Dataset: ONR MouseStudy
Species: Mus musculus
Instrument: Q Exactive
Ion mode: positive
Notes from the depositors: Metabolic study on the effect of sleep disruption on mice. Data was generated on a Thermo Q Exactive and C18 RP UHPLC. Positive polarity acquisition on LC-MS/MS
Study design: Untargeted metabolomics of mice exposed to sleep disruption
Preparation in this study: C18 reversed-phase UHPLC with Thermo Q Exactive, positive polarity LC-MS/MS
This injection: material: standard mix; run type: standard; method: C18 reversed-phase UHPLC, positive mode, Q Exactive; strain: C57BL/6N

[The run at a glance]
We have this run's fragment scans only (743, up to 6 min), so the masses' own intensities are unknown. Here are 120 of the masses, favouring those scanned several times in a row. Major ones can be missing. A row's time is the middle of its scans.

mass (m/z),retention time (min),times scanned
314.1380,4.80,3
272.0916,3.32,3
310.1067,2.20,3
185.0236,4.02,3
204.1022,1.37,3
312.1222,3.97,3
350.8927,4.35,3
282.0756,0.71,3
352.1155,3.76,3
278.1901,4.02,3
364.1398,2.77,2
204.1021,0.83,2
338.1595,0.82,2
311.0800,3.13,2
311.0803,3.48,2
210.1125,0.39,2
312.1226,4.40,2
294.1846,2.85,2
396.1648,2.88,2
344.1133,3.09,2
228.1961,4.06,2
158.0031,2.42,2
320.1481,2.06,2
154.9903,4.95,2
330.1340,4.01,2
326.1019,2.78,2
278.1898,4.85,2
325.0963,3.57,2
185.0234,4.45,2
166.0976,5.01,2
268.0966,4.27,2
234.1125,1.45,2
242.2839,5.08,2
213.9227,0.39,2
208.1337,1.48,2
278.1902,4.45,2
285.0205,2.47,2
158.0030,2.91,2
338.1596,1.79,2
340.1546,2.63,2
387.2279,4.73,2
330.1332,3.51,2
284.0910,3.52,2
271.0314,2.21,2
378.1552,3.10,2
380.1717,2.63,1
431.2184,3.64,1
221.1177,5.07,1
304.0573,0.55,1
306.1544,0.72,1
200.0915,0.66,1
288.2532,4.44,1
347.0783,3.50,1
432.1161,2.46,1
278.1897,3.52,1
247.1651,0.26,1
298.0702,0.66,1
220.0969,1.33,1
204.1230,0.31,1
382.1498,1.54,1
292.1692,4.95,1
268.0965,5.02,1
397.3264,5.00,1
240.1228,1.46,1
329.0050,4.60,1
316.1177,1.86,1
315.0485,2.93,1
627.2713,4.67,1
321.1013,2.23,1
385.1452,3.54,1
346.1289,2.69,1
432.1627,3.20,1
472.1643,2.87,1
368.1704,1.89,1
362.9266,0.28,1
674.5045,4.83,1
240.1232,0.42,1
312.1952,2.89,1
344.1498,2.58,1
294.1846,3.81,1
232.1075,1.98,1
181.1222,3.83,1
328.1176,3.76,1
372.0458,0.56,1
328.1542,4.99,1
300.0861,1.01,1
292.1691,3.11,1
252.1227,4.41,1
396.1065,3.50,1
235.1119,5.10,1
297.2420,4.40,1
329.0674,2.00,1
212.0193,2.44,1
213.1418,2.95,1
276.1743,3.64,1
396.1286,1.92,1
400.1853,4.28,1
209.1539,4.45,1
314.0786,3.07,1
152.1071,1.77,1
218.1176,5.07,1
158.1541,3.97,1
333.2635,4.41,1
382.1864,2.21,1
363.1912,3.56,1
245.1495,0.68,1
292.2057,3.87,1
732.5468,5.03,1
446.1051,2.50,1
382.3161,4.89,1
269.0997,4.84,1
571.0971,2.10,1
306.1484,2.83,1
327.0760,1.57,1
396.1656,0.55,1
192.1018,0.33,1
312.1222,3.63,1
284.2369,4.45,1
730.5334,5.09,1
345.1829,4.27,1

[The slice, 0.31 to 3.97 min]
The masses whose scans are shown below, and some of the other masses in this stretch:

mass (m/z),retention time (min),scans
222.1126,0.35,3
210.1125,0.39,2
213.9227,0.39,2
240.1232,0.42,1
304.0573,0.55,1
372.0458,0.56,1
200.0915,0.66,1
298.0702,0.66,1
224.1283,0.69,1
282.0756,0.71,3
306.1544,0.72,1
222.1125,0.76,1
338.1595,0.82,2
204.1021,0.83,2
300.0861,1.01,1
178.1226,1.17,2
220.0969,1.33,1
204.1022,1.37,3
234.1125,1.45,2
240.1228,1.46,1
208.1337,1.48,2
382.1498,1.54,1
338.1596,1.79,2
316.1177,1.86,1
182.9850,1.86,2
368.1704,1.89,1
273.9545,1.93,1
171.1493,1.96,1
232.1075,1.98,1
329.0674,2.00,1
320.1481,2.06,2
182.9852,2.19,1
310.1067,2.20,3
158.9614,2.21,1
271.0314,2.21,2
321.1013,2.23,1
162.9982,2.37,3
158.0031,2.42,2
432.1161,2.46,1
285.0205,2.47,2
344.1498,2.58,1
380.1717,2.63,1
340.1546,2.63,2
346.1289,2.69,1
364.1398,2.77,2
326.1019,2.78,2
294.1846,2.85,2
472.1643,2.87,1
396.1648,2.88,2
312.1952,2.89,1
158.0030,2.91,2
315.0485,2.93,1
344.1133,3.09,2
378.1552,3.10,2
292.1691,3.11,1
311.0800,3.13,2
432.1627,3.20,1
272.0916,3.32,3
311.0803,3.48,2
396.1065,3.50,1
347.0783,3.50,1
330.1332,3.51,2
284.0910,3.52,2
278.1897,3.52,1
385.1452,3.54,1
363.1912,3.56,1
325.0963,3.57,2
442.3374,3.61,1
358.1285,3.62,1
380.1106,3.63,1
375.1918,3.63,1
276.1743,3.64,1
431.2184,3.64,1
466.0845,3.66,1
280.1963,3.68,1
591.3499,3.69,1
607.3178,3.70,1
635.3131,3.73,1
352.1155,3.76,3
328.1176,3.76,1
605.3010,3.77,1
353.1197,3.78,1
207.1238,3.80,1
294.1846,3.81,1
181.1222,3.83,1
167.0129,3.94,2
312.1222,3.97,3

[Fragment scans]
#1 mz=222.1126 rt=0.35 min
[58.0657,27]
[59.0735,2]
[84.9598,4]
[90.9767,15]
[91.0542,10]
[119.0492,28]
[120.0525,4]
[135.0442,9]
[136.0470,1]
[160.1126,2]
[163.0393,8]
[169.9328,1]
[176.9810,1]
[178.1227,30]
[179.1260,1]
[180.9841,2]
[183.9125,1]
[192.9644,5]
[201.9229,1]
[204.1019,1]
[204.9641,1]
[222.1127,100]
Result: The ion is C12H16NO3+. Estimated probability 1.00.
Ranked candidates for C12H16NO3 [M]+:
- C[N+](C)(C)CC(=O)c1ccc(C(=O)O)cc1 (in silico) (0.09)
- C[N+](C)(C)C(C(=O)O)C(=O)c1ccccc1 (in silico) (0.07)
- something else (0.84)
Peaks:
- 58.0657 = C3H8N+
- 91.0542 = C7H7+
- 119.0492 = C8H7O+
- 135.0442 = C8H7O2+ (loss of C4H9NO)
- 160.1126 = C11H14N+ (loss of CH2O3)
- 163.0393 = C9H7O3+ (loss of C3H9N)
- 178.1227 = C11H16NO+ (loss of CO2)
- 222.1127 = precursor

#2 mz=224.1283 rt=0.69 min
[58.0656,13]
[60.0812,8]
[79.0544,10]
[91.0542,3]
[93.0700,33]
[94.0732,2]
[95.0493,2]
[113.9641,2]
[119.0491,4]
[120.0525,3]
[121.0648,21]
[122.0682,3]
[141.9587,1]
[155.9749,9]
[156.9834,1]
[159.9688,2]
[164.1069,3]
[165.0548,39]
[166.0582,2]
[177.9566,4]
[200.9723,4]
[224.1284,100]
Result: The ion is C12H18NO3+. Estimated probability 1.00.
Peaks:
- 58.0656 = C3H8N+
- 60.0812 = C3H10N+
- 79.0544 = C6H7+
- 91.0542 = C7H7+
- 93.0700 = C7H9+
- 95.0493 = C6H7O+
- 119.0491 = C8H7O+
- 121.0648 = C8H9O+
- 164.1069 = C10H14NO+ (loss of C2H4O2)
- 165.0548 = C9H9O3+ (loss of C3H9N)
- 224.1284 = precursor

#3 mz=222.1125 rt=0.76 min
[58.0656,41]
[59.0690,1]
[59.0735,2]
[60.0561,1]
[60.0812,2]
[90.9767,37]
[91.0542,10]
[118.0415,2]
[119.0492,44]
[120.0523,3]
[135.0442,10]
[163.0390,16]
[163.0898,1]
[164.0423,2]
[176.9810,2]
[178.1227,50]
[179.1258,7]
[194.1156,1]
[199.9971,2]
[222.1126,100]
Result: The ion is C12H16NO3+. Estimated probability 1.00.
Ranked candidates for C12H16NO3 [M]+:
- C[N+](C)(C)CC(=O)c1ccc(C(=O)O)cc1 (in silico) (0.09)
- C[N+](C)(C)C(C(=O)O)C(=O)c1ccccc1 (in silico) (0.07)
- something else (0.84)
Peaks:
- 58.0656 = C3H8N+
- 91.0542 = C7H7+
- 119.0492 = C8H7O+
- 135.0442 = C8H7O2+ (loss of C4H9NO)
- 163.0390 = C9H7O3+ (loss of C3H9N)
- 178.1227 = C11H16NO+ (loss of CO2)
- 222.1126 = precursor

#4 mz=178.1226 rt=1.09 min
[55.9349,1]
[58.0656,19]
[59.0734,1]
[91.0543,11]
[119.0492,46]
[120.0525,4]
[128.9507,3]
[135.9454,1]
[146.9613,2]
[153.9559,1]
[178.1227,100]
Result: The ion is C11H16NO+. Estimated probability 1.00. Likely class: Benzene and substituted derivatives.
Ranked candidates for C11H16NO [M]+:
- (3-formylphenyl)methyl-trimethylazanium, C[N+](C)(C)Cc1cccc(C=O)c1 (0.34)
- (2-formylphenyl)methyl-trimethylazanium, C[N+](C)(C)Cc1ccccc1C=O (0.27)
- trimethyl(phenacyl)azanium, C[N+](C)(C)CC(=O)c1ccccc1 (0.16)
- (4-formylphenyl)methyl-trimethylazanium, C[N+](C)(C)Cc1ccc(C=O)cc1 (0.04)
- something else (0.19)
Peaks:
- 58.0656 = C3H8N+
- 91.0543 = C7H7+ (loss of C4H9NO)
- 119.0492 = C8H7O+ (loss of C3H9N)
- 178.1227 = precursor

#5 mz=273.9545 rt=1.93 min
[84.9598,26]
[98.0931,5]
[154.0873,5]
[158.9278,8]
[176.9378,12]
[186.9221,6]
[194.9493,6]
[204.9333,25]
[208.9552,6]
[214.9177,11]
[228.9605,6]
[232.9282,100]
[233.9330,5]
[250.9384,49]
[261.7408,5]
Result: Reads as inorganic or metal-containing ion. Estimated probability 0.80.

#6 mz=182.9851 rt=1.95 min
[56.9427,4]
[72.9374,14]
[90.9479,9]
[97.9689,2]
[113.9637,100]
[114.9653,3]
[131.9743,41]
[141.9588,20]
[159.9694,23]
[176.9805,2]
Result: Reads as inorganic or metal-containing ion. Estimated probability 0.80.

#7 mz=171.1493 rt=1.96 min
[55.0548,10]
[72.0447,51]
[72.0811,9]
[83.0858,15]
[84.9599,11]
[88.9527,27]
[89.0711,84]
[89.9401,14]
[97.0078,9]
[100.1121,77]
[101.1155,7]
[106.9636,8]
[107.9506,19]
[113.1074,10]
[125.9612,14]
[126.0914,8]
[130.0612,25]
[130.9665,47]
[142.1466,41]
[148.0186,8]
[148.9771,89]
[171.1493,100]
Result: C9H19N2O+; most likely C9H18N2O as [M+H]+. No structure assigned. Estimated probability 0.89.
Ranked candidates for C9H18N2O [M+H]+:
- 3-Cyclohexyl-1,1-dimethylurea, CN(C)C(=O)NC1CCCCC1 (0.13)
- 1-Cyclohexyl-3-ethylurea, CCNC(=O)NC1CCCCC1 (0.03)
- something else (0.84)
Peaks:
- 55.0548 = C4H7+
- 72.0447 = C3H6NO+ (loss of C6H13N)
- 72.0811 = C4H10N+ (loss of C5H9NO)
- 83.0858 = C6H11+ (loss of C3H8N2O)
- 89.0711 = C3H9N2O+ (loss of C6H10)
- 100.1121 = C6H14N+ (loss of C3H5NO)
- 113.1074 = C6H13N2+ (loss of C3H6O)
- 126.0914 = C7H12NO+ (loss of C2H7N)
- 171.1493 = precursor

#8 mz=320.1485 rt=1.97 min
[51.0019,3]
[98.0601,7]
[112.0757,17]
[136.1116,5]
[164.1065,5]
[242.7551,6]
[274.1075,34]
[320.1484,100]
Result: C17H22NO5+; most likely C17H21NO5 as [M+H]+. No structure assigned. This scan alone may not settle the call. Estimated probability 0.86.
Peaks:
- 98.0601 = C5H8NO+
- 112.0757 = C6H10NO+
- 136.1116 = C9H14N+
- 164.1065 = C10H14NO+
- 274.1075 = C15H16NO4+ (loss of C2H6O)
- 320.1484 = precursor

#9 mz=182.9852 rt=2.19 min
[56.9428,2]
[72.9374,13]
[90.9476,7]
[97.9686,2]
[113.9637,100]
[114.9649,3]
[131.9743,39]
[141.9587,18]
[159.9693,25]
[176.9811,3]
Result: Reads as inorganic or metal-containing ion. Estimated probability 0.80.

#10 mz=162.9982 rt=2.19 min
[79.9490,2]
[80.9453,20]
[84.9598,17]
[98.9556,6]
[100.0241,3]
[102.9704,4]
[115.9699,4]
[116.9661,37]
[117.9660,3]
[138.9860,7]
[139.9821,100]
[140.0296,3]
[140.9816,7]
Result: Reads as inorganic or metal-containing ion. Estimated probability 0.80.

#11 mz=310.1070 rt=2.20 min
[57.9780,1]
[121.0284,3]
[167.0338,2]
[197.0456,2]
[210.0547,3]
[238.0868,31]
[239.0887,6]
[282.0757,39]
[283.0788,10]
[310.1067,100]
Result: Best ion formula, uncertain: C18H16NO4+. Estimated probability 0.58.
Peaks:
- 121.0284 = C7H5O2+
- 210.0547 = C13H8NO2+
- 238.0868 = C15H12NO2+ (loss of C3H4O2)
- 282.0757 = C16H12NO4+ (loss of C2H4)
- 310.1067 = precursor

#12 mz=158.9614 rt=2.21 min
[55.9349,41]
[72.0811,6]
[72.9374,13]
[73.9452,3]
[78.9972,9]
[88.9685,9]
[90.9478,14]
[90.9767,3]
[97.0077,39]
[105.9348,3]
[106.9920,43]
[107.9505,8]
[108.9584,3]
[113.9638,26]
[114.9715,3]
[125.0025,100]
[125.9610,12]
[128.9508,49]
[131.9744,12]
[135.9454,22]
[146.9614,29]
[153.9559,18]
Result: Reads as salt cluster ion. Estimated probability 0.80.

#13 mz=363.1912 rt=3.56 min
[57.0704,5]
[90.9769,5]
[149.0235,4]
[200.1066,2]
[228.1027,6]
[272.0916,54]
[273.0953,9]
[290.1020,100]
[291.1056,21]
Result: Candidate ion formulas, none certain: C19H27N2O5+ 0.11.

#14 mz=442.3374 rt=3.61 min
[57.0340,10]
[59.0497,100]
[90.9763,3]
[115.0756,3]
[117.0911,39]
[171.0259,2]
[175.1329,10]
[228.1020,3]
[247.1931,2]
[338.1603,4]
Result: Likely PPG (7), CC(O)COC(C)COC(C)COC(C)COC(C)COC(C)COC(C)CO (C21H44O8, [M+NH4]+). Estimated probability 0.85.
Ranked candidates for C21H44O8 [M+NH4]+:
- PPG (7), CC(O)COC(C)COC(C)COC(C)COC(C)COC(C)COC(C)CO (0.85)
- CC(O)COCC(C)OCC(C)OCC(C)OCC(C)OCC(C)OCC(C)O (0.03)
- something else (0.12)
Peaks:
- 57.0340 = C3H5O+
- 59.0497 = C3H7O+
- 117.0911 = C6H13O2+
- 175.1329 = C9H19O3+

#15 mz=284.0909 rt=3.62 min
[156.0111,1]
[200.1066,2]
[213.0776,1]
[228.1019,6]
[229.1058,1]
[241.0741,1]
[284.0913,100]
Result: Best ion formula, uncertain: C16H14NO4+. Estimated probability 0.56.
Peaks:
- 200.1066 = C13H14NO+ (loss of C3O3)
- 228.1019 = C14H14NO2+ (loss of C2O2)
- 284.0913 = precursor

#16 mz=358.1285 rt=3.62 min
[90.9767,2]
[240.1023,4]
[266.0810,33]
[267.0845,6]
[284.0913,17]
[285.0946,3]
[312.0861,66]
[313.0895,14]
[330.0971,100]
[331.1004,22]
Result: C19H20NO6+; most likely C19H19NO6 as [M+H]+. No structure assigned. Estimated probability 0.88.
Ranked candidates for C19H19NO6 [M+H]+:
- CCOC(=O)c1cn2c(cc1=O)-c1cc3c(cc1CC2)OCC(O)CO3 (0.10)
- something else (0.90)
Peaks:
- 266.0810 = C16H12NO3+ (loss of C3H8O3)
- 284.0913 = C16H14NO4+ (loss of C3H6O2)
- 312.0861 = C17H14NO5+ (loss of C2H6O)
- 330.0971 = C17H16NO6+ (loss of C2H4)

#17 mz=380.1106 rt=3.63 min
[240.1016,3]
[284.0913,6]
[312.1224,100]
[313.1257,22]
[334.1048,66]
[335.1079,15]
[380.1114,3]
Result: Comes out with scan 16, and the two masses fit one molecule, C19H19NO6, as [M+H]+ there and [M+Na]+ here. So this ion is probably C19H19NNaO6+.
Peaks:
- 334.1048 = C18H17NNaO4+ (loss of CH2O2)
- 380.1114 = precursor

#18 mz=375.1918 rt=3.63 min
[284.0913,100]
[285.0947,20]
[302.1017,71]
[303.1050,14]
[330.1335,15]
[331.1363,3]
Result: Best ion formula, uncertain: C20H27N2O5+. Some main peaks are unassigned, so the spectrum may be mixed.

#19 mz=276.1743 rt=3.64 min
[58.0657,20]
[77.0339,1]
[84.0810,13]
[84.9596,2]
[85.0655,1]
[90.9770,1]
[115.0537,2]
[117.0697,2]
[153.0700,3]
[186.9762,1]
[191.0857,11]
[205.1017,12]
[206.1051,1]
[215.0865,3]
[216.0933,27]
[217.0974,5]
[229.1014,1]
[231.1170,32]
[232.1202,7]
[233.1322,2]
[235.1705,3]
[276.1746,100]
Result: Likely cyclobenzaprine, CN(C)CCC=C1c2ccccc2C=Cc2ccccc21 (C20H21N, [M+H]+). Estimated probability 0.74. Likely class: Dibenzocycloheptenes.
Ranked candidates for C20H21N [M+H]+:
- cyclobenzaprine, CN(C)CCC=C1c2ccccc2C=Cc2ccccc21 (0.74)
- something else (0.26)
Peaks:
- 58.0657 = C3H8N+ dimethyliminium
- 84.0810 = C5H10N+
- 115.0537 = C9H7+
- 117.0697 = C9H9+
- 153.0700 = C12H9+
- 191.0857 = C15H11+ (loss of C5H11N)
- 205.1017 = C16H13+ from *C=C1c2ccccc2C=Cc2ccccc21
- 216.0933 = C17H12+•
- 231.1170 = C18H15+ (loss of C2H7N)
- 233.1322 = C18H17+ (loss of C2H5N)
- 276.1746 = precursor

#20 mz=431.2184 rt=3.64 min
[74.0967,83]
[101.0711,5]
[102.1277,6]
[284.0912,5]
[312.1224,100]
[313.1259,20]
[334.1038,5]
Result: Best ion formula, uncertain: C23H36KO5+. This ion alone may not settle the call. Some main peaks are unassigned, so the spectrum may be mixed.

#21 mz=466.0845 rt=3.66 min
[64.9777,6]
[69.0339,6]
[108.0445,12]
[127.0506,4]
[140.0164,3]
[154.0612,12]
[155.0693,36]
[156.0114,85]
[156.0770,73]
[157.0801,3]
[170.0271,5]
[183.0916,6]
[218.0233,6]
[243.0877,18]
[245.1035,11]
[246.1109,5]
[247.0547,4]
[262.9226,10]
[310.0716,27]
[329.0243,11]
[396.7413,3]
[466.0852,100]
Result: Tentatively COc1cc(NS(=O)(=O)c2ccc(NS(=O)(=O)c3ccc(N)cc3)cc2)nc(OC)n1 (C18H19N5O6S2, [M+H]+). Estimated probability 0.62. Likely class: Benzene and substituted derivatives.
Ranked candidates for C18H19N5O6S2 [M+H]+:
- COc1cc(NS(=O)(=O)c2ccc(NS(=O)(=O)c3ccc(N)cc3)cc2)nc(OC)n1 (0.62)
- COc1ncnc(NS(=O)(=O)c2ccc(NS(=O)(=O)c3ccc(N)cc3)cc2)c1OC (0.08)
- something else (0.30)
Peaks:
- 69.0339 = C4H5O+
- 108.0445 = C6H6NO+
- 127.0506 = C5H7N2O2+
- 140.0164 = C6H6NOS+
- 154.0612 = C6H8N3O2+
- 155.0693 = C6H9N3O2+•
- 156.0114 = C6H6NO2S+
- 156.0770 = C6H10N3O2+
- 170.0271 = C7H8NO2S+
- 466.0852 = precursor

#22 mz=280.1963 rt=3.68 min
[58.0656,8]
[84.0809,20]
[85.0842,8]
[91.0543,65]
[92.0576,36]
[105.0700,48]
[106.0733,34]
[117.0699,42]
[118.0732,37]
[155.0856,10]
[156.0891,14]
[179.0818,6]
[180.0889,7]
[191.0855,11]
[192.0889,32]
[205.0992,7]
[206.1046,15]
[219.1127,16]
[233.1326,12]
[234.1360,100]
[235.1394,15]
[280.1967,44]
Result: Small ions: 58.0656 C3H8N+.

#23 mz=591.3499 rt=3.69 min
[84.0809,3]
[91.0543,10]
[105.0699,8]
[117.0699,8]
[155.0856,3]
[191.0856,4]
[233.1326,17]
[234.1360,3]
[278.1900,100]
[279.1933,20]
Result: Small ions: 117.0699 C9H9+, 105.0699 C8H9+, 91.0543 C7H7+.

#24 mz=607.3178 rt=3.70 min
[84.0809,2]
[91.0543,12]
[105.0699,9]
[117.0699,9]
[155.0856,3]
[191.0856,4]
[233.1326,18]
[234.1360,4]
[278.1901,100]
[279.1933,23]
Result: Small ions: 117.0699 C9H9+, 105.0699 C8H9+, 91.0543 C7H7+.

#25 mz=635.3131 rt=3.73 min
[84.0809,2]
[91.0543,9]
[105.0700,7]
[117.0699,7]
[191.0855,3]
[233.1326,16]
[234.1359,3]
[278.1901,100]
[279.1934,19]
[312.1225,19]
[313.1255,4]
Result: Small ions: 117.0699 C9H9+, 105.0700 C8H9+, 91.0543 C7H7+.

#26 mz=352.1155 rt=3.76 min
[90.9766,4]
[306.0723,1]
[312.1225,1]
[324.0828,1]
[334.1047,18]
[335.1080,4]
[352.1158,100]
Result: C18H19NNaO5+; most likely C18H19NO5 as [M+Na]+. No structure assigned. Estimated probability 0.74.
Peaks:
- 306.0723 = C16H13NNaO4+ (loss of C2H6O)
- 324.0828 = C16H15NNaO5+ (loss of C2H4)
- 334.1047 = C18H17NNaO4+ (loss of H2O)
- 352.1158 = precursor

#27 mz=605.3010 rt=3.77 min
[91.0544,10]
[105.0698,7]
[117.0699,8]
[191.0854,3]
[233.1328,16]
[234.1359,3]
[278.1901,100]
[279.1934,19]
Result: Small ions: 117.0699 C9H9+, 105.0698 C8H9+, 91.0544 C7H7+.

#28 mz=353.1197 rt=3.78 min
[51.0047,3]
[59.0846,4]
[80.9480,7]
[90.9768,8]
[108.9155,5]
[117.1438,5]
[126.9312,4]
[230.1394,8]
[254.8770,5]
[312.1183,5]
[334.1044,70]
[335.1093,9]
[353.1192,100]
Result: Best ion formula, uncertain: C18H19NNaO5+. What was isolated is the M+1 isotope of that ion. Estimated probability 0.83.

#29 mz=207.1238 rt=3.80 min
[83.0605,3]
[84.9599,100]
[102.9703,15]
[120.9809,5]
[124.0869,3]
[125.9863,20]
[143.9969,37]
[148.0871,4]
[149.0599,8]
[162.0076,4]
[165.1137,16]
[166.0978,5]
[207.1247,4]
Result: Best ion formula, uncertain: C10H15N4O+. This spectrum alone may not be enough to confirm it. Some main peaks are unassigned, so the spectrum may be mixed.

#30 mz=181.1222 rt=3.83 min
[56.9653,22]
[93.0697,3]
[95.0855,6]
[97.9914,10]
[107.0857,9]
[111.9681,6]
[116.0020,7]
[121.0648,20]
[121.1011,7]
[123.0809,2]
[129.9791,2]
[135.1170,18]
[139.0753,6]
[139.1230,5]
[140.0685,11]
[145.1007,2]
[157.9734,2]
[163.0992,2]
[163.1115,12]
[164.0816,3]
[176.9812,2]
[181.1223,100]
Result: The ion is C11H17O2+. Estimated probability 1.00.
Peaks:
- 93.0697 = C7H9+ (loss of C4H8O2)
- 95.0855 = C7H11+ (loss of C4H6O2)
- 107.0857 = C8H11+ (loss of C3H6O2)
- 121.0648 = C8H9O+ (loss of C3H8O)
- 121.1011 = C9H13+ (loss of C2H4O2)
- 123.0809 = C8H11O+ (loss of C3H6O)
- 135.1170 = C10H15+ (loss of CH2O2)
- 139.0753 = C8H11O2+ (loss of C3H6)
- 145.1007 = C11H13+ (loss of 2 H2O)
- 163.1115 = C11H15O+ (loss of H2O)
- 181.1223 = precursor

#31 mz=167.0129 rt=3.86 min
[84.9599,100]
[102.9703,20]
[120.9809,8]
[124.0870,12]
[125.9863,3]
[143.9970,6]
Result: Reads as inorganic or metal-containing ion. Estimated probability 0.80.

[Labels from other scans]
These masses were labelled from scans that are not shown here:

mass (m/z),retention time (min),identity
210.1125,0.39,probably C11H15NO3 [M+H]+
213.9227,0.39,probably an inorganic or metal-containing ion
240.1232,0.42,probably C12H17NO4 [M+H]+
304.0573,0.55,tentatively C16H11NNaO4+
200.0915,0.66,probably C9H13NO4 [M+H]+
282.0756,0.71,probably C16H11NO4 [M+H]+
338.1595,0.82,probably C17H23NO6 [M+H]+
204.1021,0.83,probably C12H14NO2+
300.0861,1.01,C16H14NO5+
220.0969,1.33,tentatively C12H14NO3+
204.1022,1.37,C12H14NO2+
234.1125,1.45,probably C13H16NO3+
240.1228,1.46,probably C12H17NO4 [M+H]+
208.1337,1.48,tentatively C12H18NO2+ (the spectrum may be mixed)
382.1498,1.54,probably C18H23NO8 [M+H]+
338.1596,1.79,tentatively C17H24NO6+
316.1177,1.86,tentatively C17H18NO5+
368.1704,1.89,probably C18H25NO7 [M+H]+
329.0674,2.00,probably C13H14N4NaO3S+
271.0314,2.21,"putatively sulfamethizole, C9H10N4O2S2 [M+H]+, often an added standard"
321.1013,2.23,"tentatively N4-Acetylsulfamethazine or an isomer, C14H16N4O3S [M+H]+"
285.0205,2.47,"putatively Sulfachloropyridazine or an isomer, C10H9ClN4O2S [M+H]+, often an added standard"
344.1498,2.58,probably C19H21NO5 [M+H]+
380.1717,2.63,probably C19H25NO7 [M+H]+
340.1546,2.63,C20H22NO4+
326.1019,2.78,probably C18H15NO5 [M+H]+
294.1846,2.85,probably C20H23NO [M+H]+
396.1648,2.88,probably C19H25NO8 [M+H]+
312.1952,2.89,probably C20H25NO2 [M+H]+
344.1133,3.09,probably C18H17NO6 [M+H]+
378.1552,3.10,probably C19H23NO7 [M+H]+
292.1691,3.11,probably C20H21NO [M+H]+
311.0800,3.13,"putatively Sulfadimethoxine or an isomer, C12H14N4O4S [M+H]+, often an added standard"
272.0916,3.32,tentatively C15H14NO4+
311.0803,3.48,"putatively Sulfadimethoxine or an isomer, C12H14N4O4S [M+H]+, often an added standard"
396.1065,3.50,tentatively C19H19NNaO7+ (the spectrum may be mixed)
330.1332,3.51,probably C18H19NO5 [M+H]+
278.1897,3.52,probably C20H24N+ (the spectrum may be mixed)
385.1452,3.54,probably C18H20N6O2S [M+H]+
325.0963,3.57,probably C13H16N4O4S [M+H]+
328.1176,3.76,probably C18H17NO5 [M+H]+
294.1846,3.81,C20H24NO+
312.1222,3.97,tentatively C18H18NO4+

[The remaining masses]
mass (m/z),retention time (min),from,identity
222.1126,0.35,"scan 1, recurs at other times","C12H16NO3+ (perhaps background, or a peak's tail)"
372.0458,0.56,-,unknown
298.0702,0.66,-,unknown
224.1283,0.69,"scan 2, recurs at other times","C12H18NO3+ (perhaps background, or a peak's tail)"
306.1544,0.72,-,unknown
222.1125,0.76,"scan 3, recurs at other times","C12H16NO3+ (perhaps background, or a peak's tail)"
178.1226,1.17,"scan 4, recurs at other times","C11H16NO+ (perhaps background, or a peak's tail)"
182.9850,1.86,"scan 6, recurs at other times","probably an inorganic or metal-containing ion (perhaps background, or a peak's tail)"
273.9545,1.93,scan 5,probably an inorganic or metal-containing ion
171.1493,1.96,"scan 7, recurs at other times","probably C9H18N2O [M+H]+ (perhaps background, or a peak's tail)"
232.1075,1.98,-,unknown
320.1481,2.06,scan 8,probably C17H21NO5 [M+H]+
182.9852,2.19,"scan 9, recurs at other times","probably an inorganic or metal-containing ion (perhaps background, or a peak's tail)"
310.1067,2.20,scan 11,tentatively C18H16NO4+
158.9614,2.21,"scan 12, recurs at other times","probably a salt cluster ion (perhaps background, or a peak's tail)"
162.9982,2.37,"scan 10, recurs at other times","probably an inorganic or metal-containing ion (perhaps background, or a peak's tail)"
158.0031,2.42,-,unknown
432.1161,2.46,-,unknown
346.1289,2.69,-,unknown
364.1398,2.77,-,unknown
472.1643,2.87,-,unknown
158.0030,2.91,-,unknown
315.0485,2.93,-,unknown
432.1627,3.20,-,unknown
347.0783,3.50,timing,probably [M+Na]+ of the molecule that gives 325.0963 (C13H16N4O4S)
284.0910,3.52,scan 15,tentatively C16H14NO4+
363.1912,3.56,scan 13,unknown
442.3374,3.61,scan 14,"likely PPG (7), C21H44O8 [M+NH4]+, usually a lab contaminant"
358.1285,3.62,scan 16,probably C19H19NO6 [M+H]+
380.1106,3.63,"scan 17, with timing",probably [M+Na]+ of the molecule that gives 358.1285 (C19H19NO6)
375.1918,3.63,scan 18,tentatively C20H27N2O5+ (the spectrum may be mixed)
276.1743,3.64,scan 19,"likely cyclobenzaprine, C20H21N [M+H]+"
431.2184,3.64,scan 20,tentatively C23H36KO5+ (the spectrum may be mixed)
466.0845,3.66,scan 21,"tentatively COc1cc(NS(=O)(=O)c2ccc(NS(=O)(=O)c3ccc(N)cc3)cc2)nc(OC)n1, C18H19N5O6S2 [M+H]+, often an added standard"
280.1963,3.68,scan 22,unknown
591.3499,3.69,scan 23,unknown
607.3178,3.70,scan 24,unknown
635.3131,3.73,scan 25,unknown
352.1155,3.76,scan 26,probably C18H19NO5 [M+Na]+
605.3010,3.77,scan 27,unknown
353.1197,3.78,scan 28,perhaps an isotope peak of C18H19NNaO5+
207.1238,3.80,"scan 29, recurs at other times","tentatively C10H15N4O+ (the spectrum may be mixed) (perhaps background, or a peak's tail)"
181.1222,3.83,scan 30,C11H17O2+
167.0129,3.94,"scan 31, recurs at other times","probably an inorganic or metal-containing ion (perhaps background, or a peak's tail)"

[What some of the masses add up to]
- At 3.57 min, 2 masses probably come from one molecule, C13H16N4O4S: 325.0963 [M+H]+ and 347.0783 [M+Na]+.
- At 3.62 min, 2 masses probably come from one molecule, C19H19NO6: 358.1285 [M+H]+ and 380.1106 [M+Na]+.